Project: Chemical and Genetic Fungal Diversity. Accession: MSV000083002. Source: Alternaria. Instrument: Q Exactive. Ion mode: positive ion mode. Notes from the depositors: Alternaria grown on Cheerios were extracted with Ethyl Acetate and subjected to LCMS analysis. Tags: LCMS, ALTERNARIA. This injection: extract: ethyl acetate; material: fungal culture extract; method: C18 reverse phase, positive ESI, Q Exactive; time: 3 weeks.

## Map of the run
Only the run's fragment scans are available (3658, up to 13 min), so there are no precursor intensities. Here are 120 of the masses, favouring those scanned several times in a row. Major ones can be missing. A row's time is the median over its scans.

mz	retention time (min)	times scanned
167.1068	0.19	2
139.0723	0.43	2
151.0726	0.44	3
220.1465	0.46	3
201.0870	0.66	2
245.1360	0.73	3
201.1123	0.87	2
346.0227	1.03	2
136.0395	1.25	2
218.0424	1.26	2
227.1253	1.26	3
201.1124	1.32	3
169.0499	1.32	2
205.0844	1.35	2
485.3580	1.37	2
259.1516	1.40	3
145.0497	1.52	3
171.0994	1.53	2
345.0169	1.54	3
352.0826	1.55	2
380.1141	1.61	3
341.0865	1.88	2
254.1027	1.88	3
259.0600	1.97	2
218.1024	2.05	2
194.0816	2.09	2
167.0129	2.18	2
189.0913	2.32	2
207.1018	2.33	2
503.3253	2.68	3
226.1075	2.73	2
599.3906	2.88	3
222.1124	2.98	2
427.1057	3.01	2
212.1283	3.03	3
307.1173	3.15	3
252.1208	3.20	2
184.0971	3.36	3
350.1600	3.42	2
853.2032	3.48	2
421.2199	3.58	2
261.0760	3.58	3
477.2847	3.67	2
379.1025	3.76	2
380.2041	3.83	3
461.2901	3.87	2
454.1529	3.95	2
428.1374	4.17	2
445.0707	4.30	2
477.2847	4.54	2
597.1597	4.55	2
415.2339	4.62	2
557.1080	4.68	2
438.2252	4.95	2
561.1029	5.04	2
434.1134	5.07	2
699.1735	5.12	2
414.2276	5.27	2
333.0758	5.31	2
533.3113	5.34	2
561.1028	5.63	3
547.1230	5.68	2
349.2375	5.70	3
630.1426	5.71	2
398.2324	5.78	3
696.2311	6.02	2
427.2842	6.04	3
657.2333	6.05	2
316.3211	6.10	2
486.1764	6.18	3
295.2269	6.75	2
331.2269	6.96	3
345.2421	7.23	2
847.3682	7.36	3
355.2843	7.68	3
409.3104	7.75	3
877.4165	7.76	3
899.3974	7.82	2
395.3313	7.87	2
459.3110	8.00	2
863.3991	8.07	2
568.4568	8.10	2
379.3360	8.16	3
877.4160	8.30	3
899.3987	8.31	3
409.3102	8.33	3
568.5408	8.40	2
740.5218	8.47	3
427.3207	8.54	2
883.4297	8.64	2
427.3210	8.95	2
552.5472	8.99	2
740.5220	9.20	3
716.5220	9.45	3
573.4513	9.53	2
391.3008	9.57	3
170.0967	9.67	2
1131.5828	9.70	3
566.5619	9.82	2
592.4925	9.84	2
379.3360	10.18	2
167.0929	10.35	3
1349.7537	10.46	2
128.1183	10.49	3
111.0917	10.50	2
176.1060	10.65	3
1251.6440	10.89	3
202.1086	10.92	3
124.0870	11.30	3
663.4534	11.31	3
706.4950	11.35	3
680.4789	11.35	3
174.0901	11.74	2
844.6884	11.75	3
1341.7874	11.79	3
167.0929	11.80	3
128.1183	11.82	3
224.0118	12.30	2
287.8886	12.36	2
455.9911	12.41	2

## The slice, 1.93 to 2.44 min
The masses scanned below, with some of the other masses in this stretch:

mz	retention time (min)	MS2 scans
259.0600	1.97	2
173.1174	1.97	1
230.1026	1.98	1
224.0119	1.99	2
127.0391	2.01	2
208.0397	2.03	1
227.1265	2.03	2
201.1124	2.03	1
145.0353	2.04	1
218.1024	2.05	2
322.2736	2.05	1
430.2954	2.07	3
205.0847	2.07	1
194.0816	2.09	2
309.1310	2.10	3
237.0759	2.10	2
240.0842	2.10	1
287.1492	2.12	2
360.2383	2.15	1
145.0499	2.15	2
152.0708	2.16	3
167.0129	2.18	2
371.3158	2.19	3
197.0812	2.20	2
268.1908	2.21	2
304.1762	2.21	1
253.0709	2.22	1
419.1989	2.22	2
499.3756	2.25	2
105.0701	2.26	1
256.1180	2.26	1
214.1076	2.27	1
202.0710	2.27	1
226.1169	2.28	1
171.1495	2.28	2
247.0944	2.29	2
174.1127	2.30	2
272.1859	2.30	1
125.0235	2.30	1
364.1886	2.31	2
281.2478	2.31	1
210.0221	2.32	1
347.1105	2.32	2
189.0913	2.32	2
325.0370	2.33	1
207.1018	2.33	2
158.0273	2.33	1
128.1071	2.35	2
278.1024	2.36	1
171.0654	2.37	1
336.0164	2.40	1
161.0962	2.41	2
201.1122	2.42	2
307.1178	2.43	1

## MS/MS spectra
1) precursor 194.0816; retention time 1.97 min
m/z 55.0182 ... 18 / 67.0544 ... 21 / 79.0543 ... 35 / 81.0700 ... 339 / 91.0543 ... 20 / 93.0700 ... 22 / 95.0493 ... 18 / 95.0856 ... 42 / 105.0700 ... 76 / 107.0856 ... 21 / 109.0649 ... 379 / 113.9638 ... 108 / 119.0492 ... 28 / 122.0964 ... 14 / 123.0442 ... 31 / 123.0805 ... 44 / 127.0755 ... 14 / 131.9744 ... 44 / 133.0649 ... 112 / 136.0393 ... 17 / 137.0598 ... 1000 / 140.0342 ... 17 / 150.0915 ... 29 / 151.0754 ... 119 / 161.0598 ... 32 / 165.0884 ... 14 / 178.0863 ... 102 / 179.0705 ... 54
The ion is C10H12NO3+.
Peak formulas, by exact mass:
  81.0700 = C6H9+
  95.0856 = C7H11+ (loss of C3HNO3)
  105.0700 = C8H9+ (loss of C2H3NO3)
  109.0649 = C7H9O+ (loss of C3H3NO2)
  123.0805 = C8H11O+ (loss of C2HNO2)
  133.0649 = C9H9O+ (loss of CH3NO2)
  137.0598 = C8H9O2+ (loss of C2H3NO)
  151.0754 = C9H11O2+ (loss of HNCO)

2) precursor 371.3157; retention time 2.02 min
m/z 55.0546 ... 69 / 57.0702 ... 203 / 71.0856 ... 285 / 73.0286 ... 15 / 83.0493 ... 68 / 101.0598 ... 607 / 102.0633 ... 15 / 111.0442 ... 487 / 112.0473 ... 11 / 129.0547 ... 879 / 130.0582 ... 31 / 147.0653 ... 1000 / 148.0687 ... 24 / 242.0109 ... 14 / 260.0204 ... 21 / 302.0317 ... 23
C22H42O4, seen as [M+H]+. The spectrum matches Di(2-ethylhexyl) adipate, CCCCC(CC)COC(=O)CCCCC(=O)OCC(CC)CCCC (MSI level 2). Class: Lipids and lipid-like molecules > Fatty Acyls.
Peak formulas, by exact mass:
  55.0546 = C4H7+
  57.0702 = C4H9+ from *CCCC
  71.0856 = C5H11+
  83.0493 = C5H7O+
  101.0598 = C5H9O2+
  111.0442 = C6H7O2+
  129.0547 = C6H9O3+
  147.0653 = C6H11O4+

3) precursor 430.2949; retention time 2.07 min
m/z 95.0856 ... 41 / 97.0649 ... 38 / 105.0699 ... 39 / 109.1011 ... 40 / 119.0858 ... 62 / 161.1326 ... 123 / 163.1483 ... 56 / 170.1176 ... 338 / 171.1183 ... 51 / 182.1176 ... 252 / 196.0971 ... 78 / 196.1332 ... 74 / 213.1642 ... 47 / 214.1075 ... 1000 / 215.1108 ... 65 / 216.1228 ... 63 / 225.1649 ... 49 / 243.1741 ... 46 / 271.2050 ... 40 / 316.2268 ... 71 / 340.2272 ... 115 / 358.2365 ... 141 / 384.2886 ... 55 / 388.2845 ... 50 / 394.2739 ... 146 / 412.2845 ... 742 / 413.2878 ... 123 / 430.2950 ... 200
Level 2: C26H39NO4 | [M+H]+ | CCC(C)c1c(O)c(C(=O)C2C3C(C)CC(C)CC3C=CC2C2(C)OC2C)c(O)n1C.
Peak formulas, by exact mass:
  95.0856 = C7H11+
  97.0649 = C6H9O+
  105.0699 = C8H9+
  109.1011 = C8H13+
  119.0858 = C9H11+
  161.1326 = C12H17+
  163.1483 = C12H19+
  170.1176 = C9H16NO2+ from *c1c(O)c(C(C)CC)n(C)c1O
  182.1176 = C10H16NO2+
  196.0971 = C10H14NO3+ from *C(=O)c1c(O)c(C(C)CC)n(C)c1O
  196.1332 = C11H18NO2+
  213.1642 = C16H21+
  214.1075 = C10H16NO4+
  225.1649 = C17H21+
  243.1741 = C17H23O+
  316.2268 = C20H30NO2+
  340.2272 = C22H30NO2+ (loss of C4H10O2)
  384.2886 = C25H38NO2+ (loss of CH2O2)
  388.2845 = C24H38NO3+ (loss of C2H2O)
  394.2739 = C26H36NO2+ (loss of 2 H2O)
  412.2845 = C26H38NO3+ (loss of H2O)
  430.2950 = C26H40NO4+ (precursor)

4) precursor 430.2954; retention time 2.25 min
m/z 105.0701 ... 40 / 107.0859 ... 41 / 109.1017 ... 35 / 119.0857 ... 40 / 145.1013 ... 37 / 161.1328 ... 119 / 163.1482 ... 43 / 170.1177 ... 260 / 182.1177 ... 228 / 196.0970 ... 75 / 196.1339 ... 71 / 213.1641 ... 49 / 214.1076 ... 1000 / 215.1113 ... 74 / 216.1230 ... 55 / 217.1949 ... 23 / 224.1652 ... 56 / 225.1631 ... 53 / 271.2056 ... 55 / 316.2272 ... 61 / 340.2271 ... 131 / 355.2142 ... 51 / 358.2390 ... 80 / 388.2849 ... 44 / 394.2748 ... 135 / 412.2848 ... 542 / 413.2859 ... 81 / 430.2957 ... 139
Level 2: C26H39NO4 | [M+H]+ | CCC(C)c1c(O)c(C(=O)C2C3C(C)CC(C)CC3C=CC2C2(C)OC2C)c(O)n1C.
Peak formulas, by exact mass:
  105.0701 = C8H9+
  107.0859 = C8H11+
  109.1017 = C8H13+
  119.0857 = C9H11+
  145.1013 = C11H13+
  161.1328 = C12H17+
  163.1482 = C12H19+
  170.1177 = C9H16NO2+ from *c1c(O)c(C(C)CC)n(C)c1O
  182.1177 = C10H16NO2+
  196.0970 = C10H14NO3+ from *C(=O)c1c(O)c(C(C)CC)n(C)c1O
  196.1339 = C11H18NO2+
  213.1641 = C16H21+
  214.1076 = C10H16NO4+
  217.1949 = C16H25+
  224.1652 = C13H22NO2+
  225.1631 = C17H21+
  316.2272 = C20H30NO2+
  340.2271 = C22H30NO2+ (loss of C4H10O2)
  358.2390 = C22H32NO3+ from *C1C=CC2CC(C)CC(C)C2C1C(=O)c1c(O)c(C(C)CC)n(C)c1O
  388.2849 = C24H38NO3+ (loss of C2H2O)
  394.2748 = C26H36NO2+ (loss of 2 H2O)
  412.2848 = C26H38NO3+ (loss of H2O)
  430.2957 = C26H40NO4+ (precursor)

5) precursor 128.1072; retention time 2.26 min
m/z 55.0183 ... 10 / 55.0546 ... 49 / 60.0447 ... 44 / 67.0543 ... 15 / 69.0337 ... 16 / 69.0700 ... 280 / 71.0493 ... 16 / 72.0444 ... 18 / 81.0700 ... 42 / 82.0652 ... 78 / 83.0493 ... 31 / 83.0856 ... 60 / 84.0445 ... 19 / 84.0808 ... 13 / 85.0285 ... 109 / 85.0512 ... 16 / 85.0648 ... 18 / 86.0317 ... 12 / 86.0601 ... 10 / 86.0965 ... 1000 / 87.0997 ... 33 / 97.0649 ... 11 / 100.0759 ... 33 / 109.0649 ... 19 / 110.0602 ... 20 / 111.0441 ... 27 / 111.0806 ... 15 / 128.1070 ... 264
The ion is C7H14NO+.
Candidates, with the chance of each:
  3-Amino-5-methylhexanoic acid, CC(C)CC(N)CC(=O)O as [M+H-H2O]+ 24%
  4-butylazetidin-2-one, CCCCC1CC(=O)N1 as [M+H]+ 5%
  3-Amino-4-methylhexanoic acid, CCC(C)C(N)CC(=O)O as [M+H-H2O]+ 4%
  4-(2-methylpropyl)azetidin-2-one, CC(C)CC1CC(=O)N1 as [M+H]+ 3%
  something else 64%
Peak formulas, by exact mass:
  55.0546 = C4H7+ (loss of C3H7NO)
  60.0447 = C2H6NO+ (loss of C5H8)
  69.0700 = C5H9+ (loss of C2H5NO)
  81.0700 = C6H9+ (loss of CH5NO)
  82.0652 = C5H8N+ (loss of C2H6O)
  83.0856 = C6H11+ (loss of CH3NO)
  86.0965 = C5H12N+ (loss of C2H2O)
  128.1070 = C7H14NO+ (precursor)

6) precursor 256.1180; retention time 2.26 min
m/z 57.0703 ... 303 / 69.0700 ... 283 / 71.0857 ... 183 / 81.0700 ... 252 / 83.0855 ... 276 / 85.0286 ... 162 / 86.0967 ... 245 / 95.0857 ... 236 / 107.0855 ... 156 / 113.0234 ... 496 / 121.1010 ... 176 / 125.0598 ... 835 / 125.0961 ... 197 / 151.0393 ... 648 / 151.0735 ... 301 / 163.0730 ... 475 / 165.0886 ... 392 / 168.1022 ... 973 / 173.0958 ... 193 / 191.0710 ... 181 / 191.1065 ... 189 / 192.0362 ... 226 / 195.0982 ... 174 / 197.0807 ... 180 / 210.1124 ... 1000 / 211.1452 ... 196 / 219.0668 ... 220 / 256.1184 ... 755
Tentative composition C12H18NO5+.
Peak formulas, by exact mass:
  57.0703 = C4H9+
  69.0700 = C5H9+
  71.0857 = C5H11+
  81.0700 = C6H9+
  83.0855 = C6H11+
  85.0286 = C4H5O2+
  86.0967 = C5H12N+
  95.0857 = C7H11+
  107.0855 = C8H11+
  113.0234 = C5H5O3+
  121.1010 = C9H13+
  125.0598 = C7H9O2+
  125.0961 = C8H13O+
  151.0393 = C8H7O3+
  168.1022 = C9H14NO2+ (loss of C3H4O3)
  191.0710 = C11H11O3+
  197.0807 = C10H13O4+ (loss of C2H5NO)
  210.1124 = C11H16NO3+ (loss of CH2O2)
  256.1184 = C12H18NO5+ (precursor)

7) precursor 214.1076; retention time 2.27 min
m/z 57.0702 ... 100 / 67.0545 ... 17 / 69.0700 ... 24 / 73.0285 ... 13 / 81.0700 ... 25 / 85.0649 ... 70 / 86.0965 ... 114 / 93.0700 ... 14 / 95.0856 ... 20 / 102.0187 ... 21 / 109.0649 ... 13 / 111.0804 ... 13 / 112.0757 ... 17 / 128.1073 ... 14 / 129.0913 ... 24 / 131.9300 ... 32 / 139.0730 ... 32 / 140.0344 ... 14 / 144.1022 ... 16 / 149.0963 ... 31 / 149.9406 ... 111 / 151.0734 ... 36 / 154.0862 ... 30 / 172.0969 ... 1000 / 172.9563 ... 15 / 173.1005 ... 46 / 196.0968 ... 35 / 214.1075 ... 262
The ion is C10H16NO4+.
Peak formulas, by exact mass:
  57.0702 = C4H9+
  85.0649 = C5H9O+
  86.0965 = C5H12N+
  172.0969 = C8H14NO3+ (loss of C2H2O)
  214.1075 = C10H16NO4+ (precursor)

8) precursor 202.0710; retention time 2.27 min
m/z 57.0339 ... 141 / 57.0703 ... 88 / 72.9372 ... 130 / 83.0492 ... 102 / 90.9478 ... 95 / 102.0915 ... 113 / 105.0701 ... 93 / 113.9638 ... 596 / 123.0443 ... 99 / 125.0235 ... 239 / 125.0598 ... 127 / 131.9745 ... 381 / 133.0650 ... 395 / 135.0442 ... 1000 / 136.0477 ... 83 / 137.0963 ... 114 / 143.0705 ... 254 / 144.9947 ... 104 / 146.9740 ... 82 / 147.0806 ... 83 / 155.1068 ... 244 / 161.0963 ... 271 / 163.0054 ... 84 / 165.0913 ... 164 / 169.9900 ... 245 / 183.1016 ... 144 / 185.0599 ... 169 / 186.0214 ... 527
Tentative composition C8H12NO5+. Much of the strong signal is not assigned to this ion.

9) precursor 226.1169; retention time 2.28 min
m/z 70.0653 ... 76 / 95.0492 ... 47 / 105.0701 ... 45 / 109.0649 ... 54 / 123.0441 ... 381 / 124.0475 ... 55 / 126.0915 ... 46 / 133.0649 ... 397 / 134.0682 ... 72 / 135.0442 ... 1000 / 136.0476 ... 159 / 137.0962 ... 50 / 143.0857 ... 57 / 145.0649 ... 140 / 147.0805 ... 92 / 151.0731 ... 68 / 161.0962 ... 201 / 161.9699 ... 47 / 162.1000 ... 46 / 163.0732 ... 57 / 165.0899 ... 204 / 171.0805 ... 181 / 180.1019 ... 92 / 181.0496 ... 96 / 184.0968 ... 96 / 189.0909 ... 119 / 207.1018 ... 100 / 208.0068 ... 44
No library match. Formula: undetermined. By mass alone: 123.0441 C7H7O2+, 109.0649 C7H9O+, 70.0653 C4H8N+.

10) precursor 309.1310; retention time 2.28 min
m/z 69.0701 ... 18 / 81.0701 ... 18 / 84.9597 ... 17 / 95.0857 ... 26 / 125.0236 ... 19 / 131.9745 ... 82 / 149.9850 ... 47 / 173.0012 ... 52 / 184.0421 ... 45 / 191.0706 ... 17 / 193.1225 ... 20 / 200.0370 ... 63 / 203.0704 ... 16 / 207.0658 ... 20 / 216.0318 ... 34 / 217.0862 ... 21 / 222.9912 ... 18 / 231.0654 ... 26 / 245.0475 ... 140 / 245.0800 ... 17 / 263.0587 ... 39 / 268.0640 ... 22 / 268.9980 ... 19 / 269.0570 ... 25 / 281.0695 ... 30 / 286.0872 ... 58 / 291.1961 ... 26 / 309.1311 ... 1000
The ion is C14H22NaO6+. This scan alone may not settle the call.

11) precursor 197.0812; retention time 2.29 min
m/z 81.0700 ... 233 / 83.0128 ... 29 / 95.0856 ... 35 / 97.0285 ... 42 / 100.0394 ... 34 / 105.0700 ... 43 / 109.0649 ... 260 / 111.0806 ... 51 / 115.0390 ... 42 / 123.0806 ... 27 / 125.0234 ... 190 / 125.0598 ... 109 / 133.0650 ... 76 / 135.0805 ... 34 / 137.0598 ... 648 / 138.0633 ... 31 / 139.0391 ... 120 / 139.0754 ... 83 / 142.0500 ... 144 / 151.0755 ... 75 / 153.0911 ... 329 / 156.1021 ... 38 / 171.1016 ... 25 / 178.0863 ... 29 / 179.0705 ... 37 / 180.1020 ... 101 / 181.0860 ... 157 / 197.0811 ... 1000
The ion is C10H13O4+.
Peak formulas, by exact mass:
  81.0700 = C6H9+
  83.0128 = C4H3O2+
  95.0856 = C7H11+
  97.0285 = C5H5O2+
  105.0700 = C8H9+ (loss of C2H4O4)
  109.0649 = C7H9O+ (loss of C3H4O3)
  111.0806 = C7H11O+ (loss of C3H2O3)
  115.0390 = C5H7O3+ (loss of C5H6O)
  123.0806 = C8H11O+ (loss of C2H2O3)
  125.0234 = C6H5O3+ (loss of C4H8O)
  125.0598 = C7H9O2+ (loss of C3H4O2)
  133.0650 = C9H9O+ (loss of CH2O2 + H2O)
  135.0805 = C9H11O+ (loss of CH2O3)
  137.0598 = C8H9O2+ (loss of C2H4O2)
  139.0391 = C7H7O3+ (loss of C3H6O)
  139.0754 = C8H11O2+ (loss of C2H2O2)
  151.0755 = C9H11O2+ (loss of CH2O2)
  153.0911 = C9H13O2+ (loss of CO2)
  179.0705 = C10H11O3+ (loss of H2O)
  197.0811 = C10H13O4+ (precursor)

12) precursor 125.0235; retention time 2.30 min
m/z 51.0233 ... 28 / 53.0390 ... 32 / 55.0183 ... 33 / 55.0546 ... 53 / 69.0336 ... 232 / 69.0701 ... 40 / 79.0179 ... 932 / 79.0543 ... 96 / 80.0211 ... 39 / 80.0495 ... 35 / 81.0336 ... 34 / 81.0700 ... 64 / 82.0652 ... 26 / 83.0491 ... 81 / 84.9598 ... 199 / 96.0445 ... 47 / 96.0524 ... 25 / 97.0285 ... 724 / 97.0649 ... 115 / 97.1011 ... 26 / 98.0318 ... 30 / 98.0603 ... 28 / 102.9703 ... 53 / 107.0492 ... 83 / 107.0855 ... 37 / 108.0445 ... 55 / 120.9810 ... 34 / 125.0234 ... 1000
Likely formula C6H4O3 ([M+H]+, ion C6H5O3+).
Candidates for C6H4O3 [M+H]+, with the chance of each:
  2,5-Furandicarboxaldehyde, O=Cc1ccc(C=O)o1 5%
  6-oxopyran-3-carbaldehyde, O=Cc1ccc(=O)oc1 4%
  2-(5-oxofuran-2-ylidene)acetaldehyde, O=CC=C1C=CC(=O)O1 4%
  7,8-dioxabicyclo[4.2.0]octa-1,3,5-trien-2-ol, Oc1cccc2ooc12 3%
  something else 84%
Peak formulas, by exact mass:
  69.0336 = C4H5O+ (loss of C2O2)
  79.0179 = C5H3O+ (loss of CH2O2)
  97.0285 = C5H5O2+ (loss of CO)
  125.0234 = C6H5O3+ (precursor)

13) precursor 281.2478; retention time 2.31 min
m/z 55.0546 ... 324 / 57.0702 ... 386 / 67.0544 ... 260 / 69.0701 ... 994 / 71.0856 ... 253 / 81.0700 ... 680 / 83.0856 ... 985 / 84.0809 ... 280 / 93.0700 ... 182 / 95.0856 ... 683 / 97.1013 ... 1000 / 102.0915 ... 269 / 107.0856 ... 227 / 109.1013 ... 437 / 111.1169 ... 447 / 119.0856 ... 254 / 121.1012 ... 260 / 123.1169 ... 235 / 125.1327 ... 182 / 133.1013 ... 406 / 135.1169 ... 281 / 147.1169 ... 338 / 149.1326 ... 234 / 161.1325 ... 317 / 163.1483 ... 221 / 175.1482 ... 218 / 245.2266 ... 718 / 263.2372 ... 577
FA 18:2, C18H32O2, [M+H]+ (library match). Compound class: fatty acid.
Peak formulas, by exact mass:
  57.0702 = C4H9+
  67.0544 = C5H7+
  69.0701 = C5H9+
  71.0856 = C5H11+
  81.0700 = C6H9+
  83.0856 = C6H11+
  93.0700 = C7H9+
  95.0856 = C7H11+
  97.1013 = C7H13+
  107.0856 = C8H11+
  109.1013 = C8H13+
  111.1169 = C8H15+
  119.0856 = C9H11+
  121.1012 = C9H13+
  123.1169 = C9H15+
  125.1327 = C9H17+
  133.1013 = C10H13+
  135.1169 = C10H15+
  147.1169 = C11H15+
  149.1326 = C11H17+
  163.1483 = C12H19+
  245.2266 = C18H29+ (loss of 2 H2O)
  263.2372 = C18H31O+ (loss of H2O)

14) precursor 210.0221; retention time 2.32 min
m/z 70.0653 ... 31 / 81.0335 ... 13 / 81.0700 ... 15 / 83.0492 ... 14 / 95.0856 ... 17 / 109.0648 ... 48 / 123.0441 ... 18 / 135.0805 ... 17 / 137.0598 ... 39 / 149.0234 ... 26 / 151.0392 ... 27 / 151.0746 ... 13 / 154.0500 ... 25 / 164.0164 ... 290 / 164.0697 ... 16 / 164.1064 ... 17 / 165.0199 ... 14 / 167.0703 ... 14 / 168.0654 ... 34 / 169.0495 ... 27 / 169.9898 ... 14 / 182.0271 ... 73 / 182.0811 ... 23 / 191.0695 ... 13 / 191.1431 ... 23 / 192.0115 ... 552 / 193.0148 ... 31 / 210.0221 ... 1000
Likely formula C9H7NO3S ([M+H]+, ion C9H8NO3S+).
Peak formulas, by exact mass:
  149.0234 = C8H5O3+ (loss of CH3NS)
  151.0392 = C8H7O3+ (loss of CHNS)
  164.0164 = C8H6NOS+ (loss of CH2O2)
  182.0271 = C8H8NO2S+ (loss of CO)
  192.0115 = C9H6NO2S+ (loss of H2O)
  210.0221 = C9H8NO3S+ (precursor)

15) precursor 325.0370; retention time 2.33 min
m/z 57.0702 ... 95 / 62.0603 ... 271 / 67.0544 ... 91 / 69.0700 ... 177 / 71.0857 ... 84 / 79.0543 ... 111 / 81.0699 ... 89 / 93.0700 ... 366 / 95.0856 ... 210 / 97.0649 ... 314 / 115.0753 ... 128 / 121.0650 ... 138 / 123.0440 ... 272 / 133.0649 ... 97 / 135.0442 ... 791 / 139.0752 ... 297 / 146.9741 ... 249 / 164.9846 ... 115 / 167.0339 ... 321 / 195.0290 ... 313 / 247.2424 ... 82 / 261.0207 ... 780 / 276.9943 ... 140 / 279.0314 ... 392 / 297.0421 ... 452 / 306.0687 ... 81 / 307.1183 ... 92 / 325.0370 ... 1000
Tentative composition C11H11F2O9+.
Peak formulas, by exact mass:
  57.0702 = C4H9+
  67.0544 = C5H7+
  69.0700 = C5H9+
  79.0543 = C6H7+
  81.0699 = C6H9+
  93.0700 = C7H9+
  95.0856 = C7H11+
  97.0649 = C6H9O+
  121.0650 = C8H9O+
  123.0440 = C7H7O2+
  133.0649 = C9H9O+
  135.0442 = C8H7O2+
  139.0752 = C8H11O2+
  167.0339 = C8H7O4+
  195.0290 = C9H7O5+
  261.0207 = C10H7F2O6+ (loss of CH2O2 + H2O)
  279.0314 = C10H9F2O7+ (loss of CH2O2)
  297.0421 = C10H11F2O8+ (loss of CO)
  325.0370 = C11H11F2O9+ (precursor)

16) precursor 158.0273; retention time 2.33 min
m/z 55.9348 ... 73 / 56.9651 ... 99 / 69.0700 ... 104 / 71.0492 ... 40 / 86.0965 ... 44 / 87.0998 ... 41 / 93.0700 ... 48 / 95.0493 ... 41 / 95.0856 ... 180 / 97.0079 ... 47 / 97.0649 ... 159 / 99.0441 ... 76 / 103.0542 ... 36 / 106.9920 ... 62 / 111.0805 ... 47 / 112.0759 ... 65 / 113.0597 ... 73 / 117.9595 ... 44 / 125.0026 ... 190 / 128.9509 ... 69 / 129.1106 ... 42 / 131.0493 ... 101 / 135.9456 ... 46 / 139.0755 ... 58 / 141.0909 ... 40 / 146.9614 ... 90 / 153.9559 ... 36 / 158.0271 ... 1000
Tentative composition C6H8NO2S+. The call may need more than this one scan.

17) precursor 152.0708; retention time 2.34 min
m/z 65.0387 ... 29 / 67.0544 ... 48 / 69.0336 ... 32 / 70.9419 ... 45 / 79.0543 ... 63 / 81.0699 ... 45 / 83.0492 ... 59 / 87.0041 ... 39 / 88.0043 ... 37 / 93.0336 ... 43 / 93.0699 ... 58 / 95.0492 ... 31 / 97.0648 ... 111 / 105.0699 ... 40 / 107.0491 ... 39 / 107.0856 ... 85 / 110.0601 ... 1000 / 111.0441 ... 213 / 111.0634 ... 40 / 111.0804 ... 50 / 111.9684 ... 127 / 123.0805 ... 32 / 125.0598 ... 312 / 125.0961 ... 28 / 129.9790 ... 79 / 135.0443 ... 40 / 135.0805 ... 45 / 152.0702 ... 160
The ion is C8H10NO2+.
Peak formulas, by exact mass:
  67.0544 = C5H7+ (loss of C3H3NO2)
  79.0543 = C6H7+ (loss of C2H3NO2)
  81.0699 = C6H9+ (loss of C2HNO2)
  83.0492 = C5H7O+ (loss of C3H3NO)
  93.0336 = C6H5O+ (loss of C2H5NO)
  93.0699 = C7H9+ (loss of CHNO2)
  97.0648 = C6H9O+ (loss of C2HNO)
  110.0601 = C6H8NO+ (loss of C2H2O)
  111.0441 = C6H7O2+ (loss of C2H3N)
  125.0598 = C7H9O2+ (loss of HCN)
  135.0443 = C8H7O2+ (loss of NH3)
  152.0702 = C8H10NO2+ (precursor)

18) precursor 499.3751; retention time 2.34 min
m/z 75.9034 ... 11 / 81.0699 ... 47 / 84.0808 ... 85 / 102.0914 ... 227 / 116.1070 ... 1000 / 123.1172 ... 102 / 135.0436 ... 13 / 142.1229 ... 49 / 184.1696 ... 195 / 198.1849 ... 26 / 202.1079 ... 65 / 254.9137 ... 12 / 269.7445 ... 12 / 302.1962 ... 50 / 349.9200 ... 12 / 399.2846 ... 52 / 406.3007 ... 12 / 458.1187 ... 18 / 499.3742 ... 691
Likely formula C27H50N2O6 ([M+H]+, ion C27H51N2O6+).
Peak formulas, by exact mass:
  81.0699 = C6H9+
  84.0808 = C5H10N+
  102.0914 = C5H12NO+
  116.1070 = C6H14NO+
  123.1172 = C9H15+
  142.1229 = C8H16NO+
  184.1696 = C11H22NO+
  202.1079 = C9H16NO4+
  302.1962 = C15H28NO5+
  399.2846 = C21H39N2O5+
  499.3742 = C27H51N2O6+ (precursor)

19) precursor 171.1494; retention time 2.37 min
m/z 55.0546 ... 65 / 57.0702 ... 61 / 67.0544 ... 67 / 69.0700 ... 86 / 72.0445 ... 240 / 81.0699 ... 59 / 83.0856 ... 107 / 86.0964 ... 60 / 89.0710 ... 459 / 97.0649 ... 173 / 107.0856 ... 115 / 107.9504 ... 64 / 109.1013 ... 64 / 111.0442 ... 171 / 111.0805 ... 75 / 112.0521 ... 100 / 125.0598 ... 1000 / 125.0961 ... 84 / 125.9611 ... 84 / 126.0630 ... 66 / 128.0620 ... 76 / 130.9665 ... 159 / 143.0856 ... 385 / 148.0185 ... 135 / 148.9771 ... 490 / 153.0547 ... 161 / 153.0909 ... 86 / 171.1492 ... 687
The ion is C9H19N2O+. This scan alone may not settle the call.

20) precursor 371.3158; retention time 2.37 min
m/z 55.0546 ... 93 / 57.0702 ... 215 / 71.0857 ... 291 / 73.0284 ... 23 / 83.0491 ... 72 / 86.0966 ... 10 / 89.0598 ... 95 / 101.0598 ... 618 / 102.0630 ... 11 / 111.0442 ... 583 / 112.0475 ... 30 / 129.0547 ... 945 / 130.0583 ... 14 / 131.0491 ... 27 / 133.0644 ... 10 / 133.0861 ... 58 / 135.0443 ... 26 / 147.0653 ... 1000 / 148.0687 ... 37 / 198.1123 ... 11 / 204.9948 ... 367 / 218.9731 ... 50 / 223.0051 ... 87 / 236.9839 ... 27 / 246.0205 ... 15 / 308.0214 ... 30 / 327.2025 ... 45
C22H42O4, [M+H]+: Di(2-ethylhexyl) adipate or an isomer (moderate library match). CCCCC(CC)COC(=O)CCCCC(=O)OCC(CC)CCCC. Belongs to Lipids and lipid-like molecules > Fatty Acyls.
Peak formulas, by exact mass:
  55.0546 = C4H7+
  57.0702 = C4H9+
  71.0857 = C5H11+
  83.0491 = C5H7O+
  101.0598 = C5H9O2+
  111.0442 = C6H7O2+
  129.0547 = C6H9O3+
  147.0653 = C6H11O4+

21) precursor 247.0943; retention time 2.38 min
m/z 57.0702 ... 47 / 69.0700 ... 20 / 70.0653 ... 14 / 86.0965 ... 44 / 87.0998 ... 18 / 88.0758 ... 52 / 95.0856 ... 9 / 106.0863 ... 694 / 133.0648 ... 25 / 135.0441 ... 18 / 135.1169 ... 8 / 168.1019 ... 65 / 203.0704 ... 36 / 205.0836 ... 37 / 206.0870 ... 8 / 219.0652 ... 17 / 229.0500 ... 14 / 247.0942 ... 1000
Tentative composition C12H16NaO4+.

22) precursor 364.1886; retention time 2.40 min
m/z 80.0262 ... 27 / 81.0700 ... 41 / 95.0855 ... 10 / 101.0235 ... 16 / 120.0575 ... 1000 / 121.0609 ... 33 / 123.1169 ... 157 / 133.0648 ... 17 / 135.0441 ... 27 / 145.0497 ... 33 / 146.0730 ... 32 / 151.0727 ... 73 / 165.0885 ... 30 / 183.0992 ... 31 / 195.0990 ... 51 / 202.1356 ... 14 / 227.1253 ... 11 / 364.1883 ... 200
Likely formula C17H30ClNO5 ([M+H]+, ion C17H31ClNO5+).
Candidates for C17H30ClNO5 [M+H]+, with the chance of each:
  CC1(C)CC(OC(=O)CCC(=O)OCCO)CC(C)(C)N1CCCl (in silico) 18%
  something else 82%
Peak formulas, by exact mass:
  81.0700 = C6H9+
  120.0575 = C5H11ClN+
  123.1169 = C9H15+
  364.1883 = C17H31ClNO5+ (precursor)

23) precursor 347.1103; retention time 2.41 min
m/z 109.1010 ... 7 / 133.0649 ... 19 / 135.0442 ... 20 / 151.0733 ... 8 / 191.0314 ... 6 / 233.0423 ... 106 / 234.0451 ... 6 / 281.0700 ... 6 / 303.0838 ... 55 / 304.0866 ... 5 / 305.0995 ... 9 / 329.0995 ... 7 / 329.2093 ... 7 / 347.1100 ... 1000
Tentative composition C16H20NaO7+.
Candidates for C16H20O7 [M+Na]+, with the chance of each:
  Exserolide I, COc1cc2c(c(O)c1OC)C(=O)OC1CC(CCCO)OC21 14%
  12-Hydroxymonocerin, COc1cc2c(c(O)c1OC)C(=O)OC1CC(CC(C)O)OC21 8%
  Exserolide E, CCC(O)C1CC2OC(=O)c3c(cc(OC)c(OC)c3O)C2O1 5%
  something else 73%
Peak formulas, by exact mass:
  109.1010 = C8H13+
  133.0649 = C9H9O+
  135.0442 = C8H7O2+
  151.0733 = C7H12NaO2+
  191.0314 = C8H8NaO4+
  233.0423 = C10H10NaO5+
  303.0838 = C14H16NaO6+ (loss of C2H4O)
  305.0995 = C14H18NaO6+ (loss of C2H2O)
  329.0995 = C16H18NaO6+ (loss of H2O)
  347.1100 = C16H20NaO7+ (precursor)

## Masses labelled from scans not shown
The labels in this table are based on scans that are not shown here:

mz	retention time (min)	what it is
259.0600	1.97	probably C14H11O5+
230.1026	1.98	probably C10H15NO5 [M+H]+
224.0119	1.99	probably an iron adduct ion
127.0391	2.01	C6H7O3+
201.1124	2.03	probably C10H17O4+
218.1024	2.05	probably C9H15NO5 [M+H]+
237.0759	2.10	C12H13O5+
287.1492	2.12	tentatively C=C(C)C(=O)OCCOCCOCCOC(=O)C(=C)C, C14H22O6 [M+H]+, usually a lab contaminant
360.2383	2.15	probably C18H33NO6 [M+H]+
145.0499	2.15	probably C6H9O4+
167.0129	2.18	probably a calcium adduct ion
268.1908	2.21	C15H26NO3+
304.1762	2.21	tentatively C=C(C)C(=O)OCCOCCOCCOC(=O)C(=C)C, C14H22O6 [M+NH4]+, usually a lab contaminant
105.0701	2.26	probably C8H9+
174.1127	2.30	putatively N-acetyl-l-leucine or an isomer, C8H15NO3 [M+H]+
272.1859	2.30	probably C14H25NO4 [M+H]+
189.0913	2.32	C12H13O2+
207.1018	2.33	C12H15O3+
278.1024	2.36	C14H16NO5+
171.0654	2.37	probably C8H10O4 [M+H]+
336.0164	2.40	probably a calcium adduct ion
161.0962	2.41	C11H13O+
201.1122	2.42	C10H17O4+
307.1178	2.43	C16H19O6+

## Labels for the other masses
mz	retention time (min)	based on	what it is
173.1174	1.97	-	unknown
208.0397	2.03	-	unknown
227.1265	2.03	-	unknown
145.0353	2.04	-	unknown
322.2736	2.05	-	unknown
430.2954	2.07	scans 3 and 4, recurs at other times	putatively CCC(C)c1c(O)c(C(=O)C2C3C(C)CC(C)CC3C=CC2C2(C)OC2C)c(O)n1C, C26H39NO4 [M+H]+ (perhaps background, or a peak's tail)
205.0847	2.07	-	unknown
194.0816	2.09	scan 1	C10H12NO3+
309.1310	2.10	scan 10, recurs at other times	probably C14H22NaO6+ (perhaps background, or a peak's tail)
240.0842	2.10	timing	probably [M+Na]+ of the molecule that gives 218.1024 (C9H15NO5)
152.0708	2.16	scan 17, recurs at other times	C8H10NO2+ (perhaps background, or a peak's tail)
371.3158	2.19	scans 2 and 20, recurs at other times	putatively Di(2-ethylhexyl) adipate, C22H42O4 [M+H]+, usually a lab contaminant (perhaps background, or a peak's tail)
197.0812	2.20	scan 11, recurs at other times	C10H13O4+ (perhaps background, or a peak's tail)
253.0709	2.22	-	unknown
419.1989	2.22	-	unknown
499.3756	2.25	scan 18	probably C27H50N2O6 [M+H]+
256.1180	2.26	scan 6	tentatively C12H18NO5+
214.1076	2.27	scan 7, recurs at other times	C10H16NO4+ (perhaps background, or a peak's tail)
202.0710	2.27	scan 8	tentatively C8H12NO5+ (the spectrum may be mixed)
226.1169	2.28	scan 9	unknown
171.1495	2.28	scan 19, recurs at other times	probably C9H19N2O+ (perhaps background, or a peak's tail)
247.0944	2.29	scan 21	tentatively C12H16NaO4+
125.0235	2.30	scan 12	probably C6H4O3 [M+H]+
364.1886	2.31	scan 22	probably C17H30ClNO5 [M+H]+
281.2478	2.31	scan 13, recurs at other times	putatively FA 18:2, C18H32O2 [M+H]+ (perhaps background, or a peak's tail)
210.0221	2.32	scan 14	probably C9H7NO3S [M+H]+
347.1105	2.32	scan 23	tentatively C16H20NaO7+
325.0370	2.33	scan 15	tentatively C11H11F2O9+
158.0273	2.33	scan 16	tentatively C6H8NO2S+
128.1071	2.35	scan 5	C7H14NO+

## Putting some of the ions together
- At 2.05 min, 2 masses probably come from one molecule, C9H15NO5: 218.1024 [M+H]+ and 240.0842 [M+Na]+.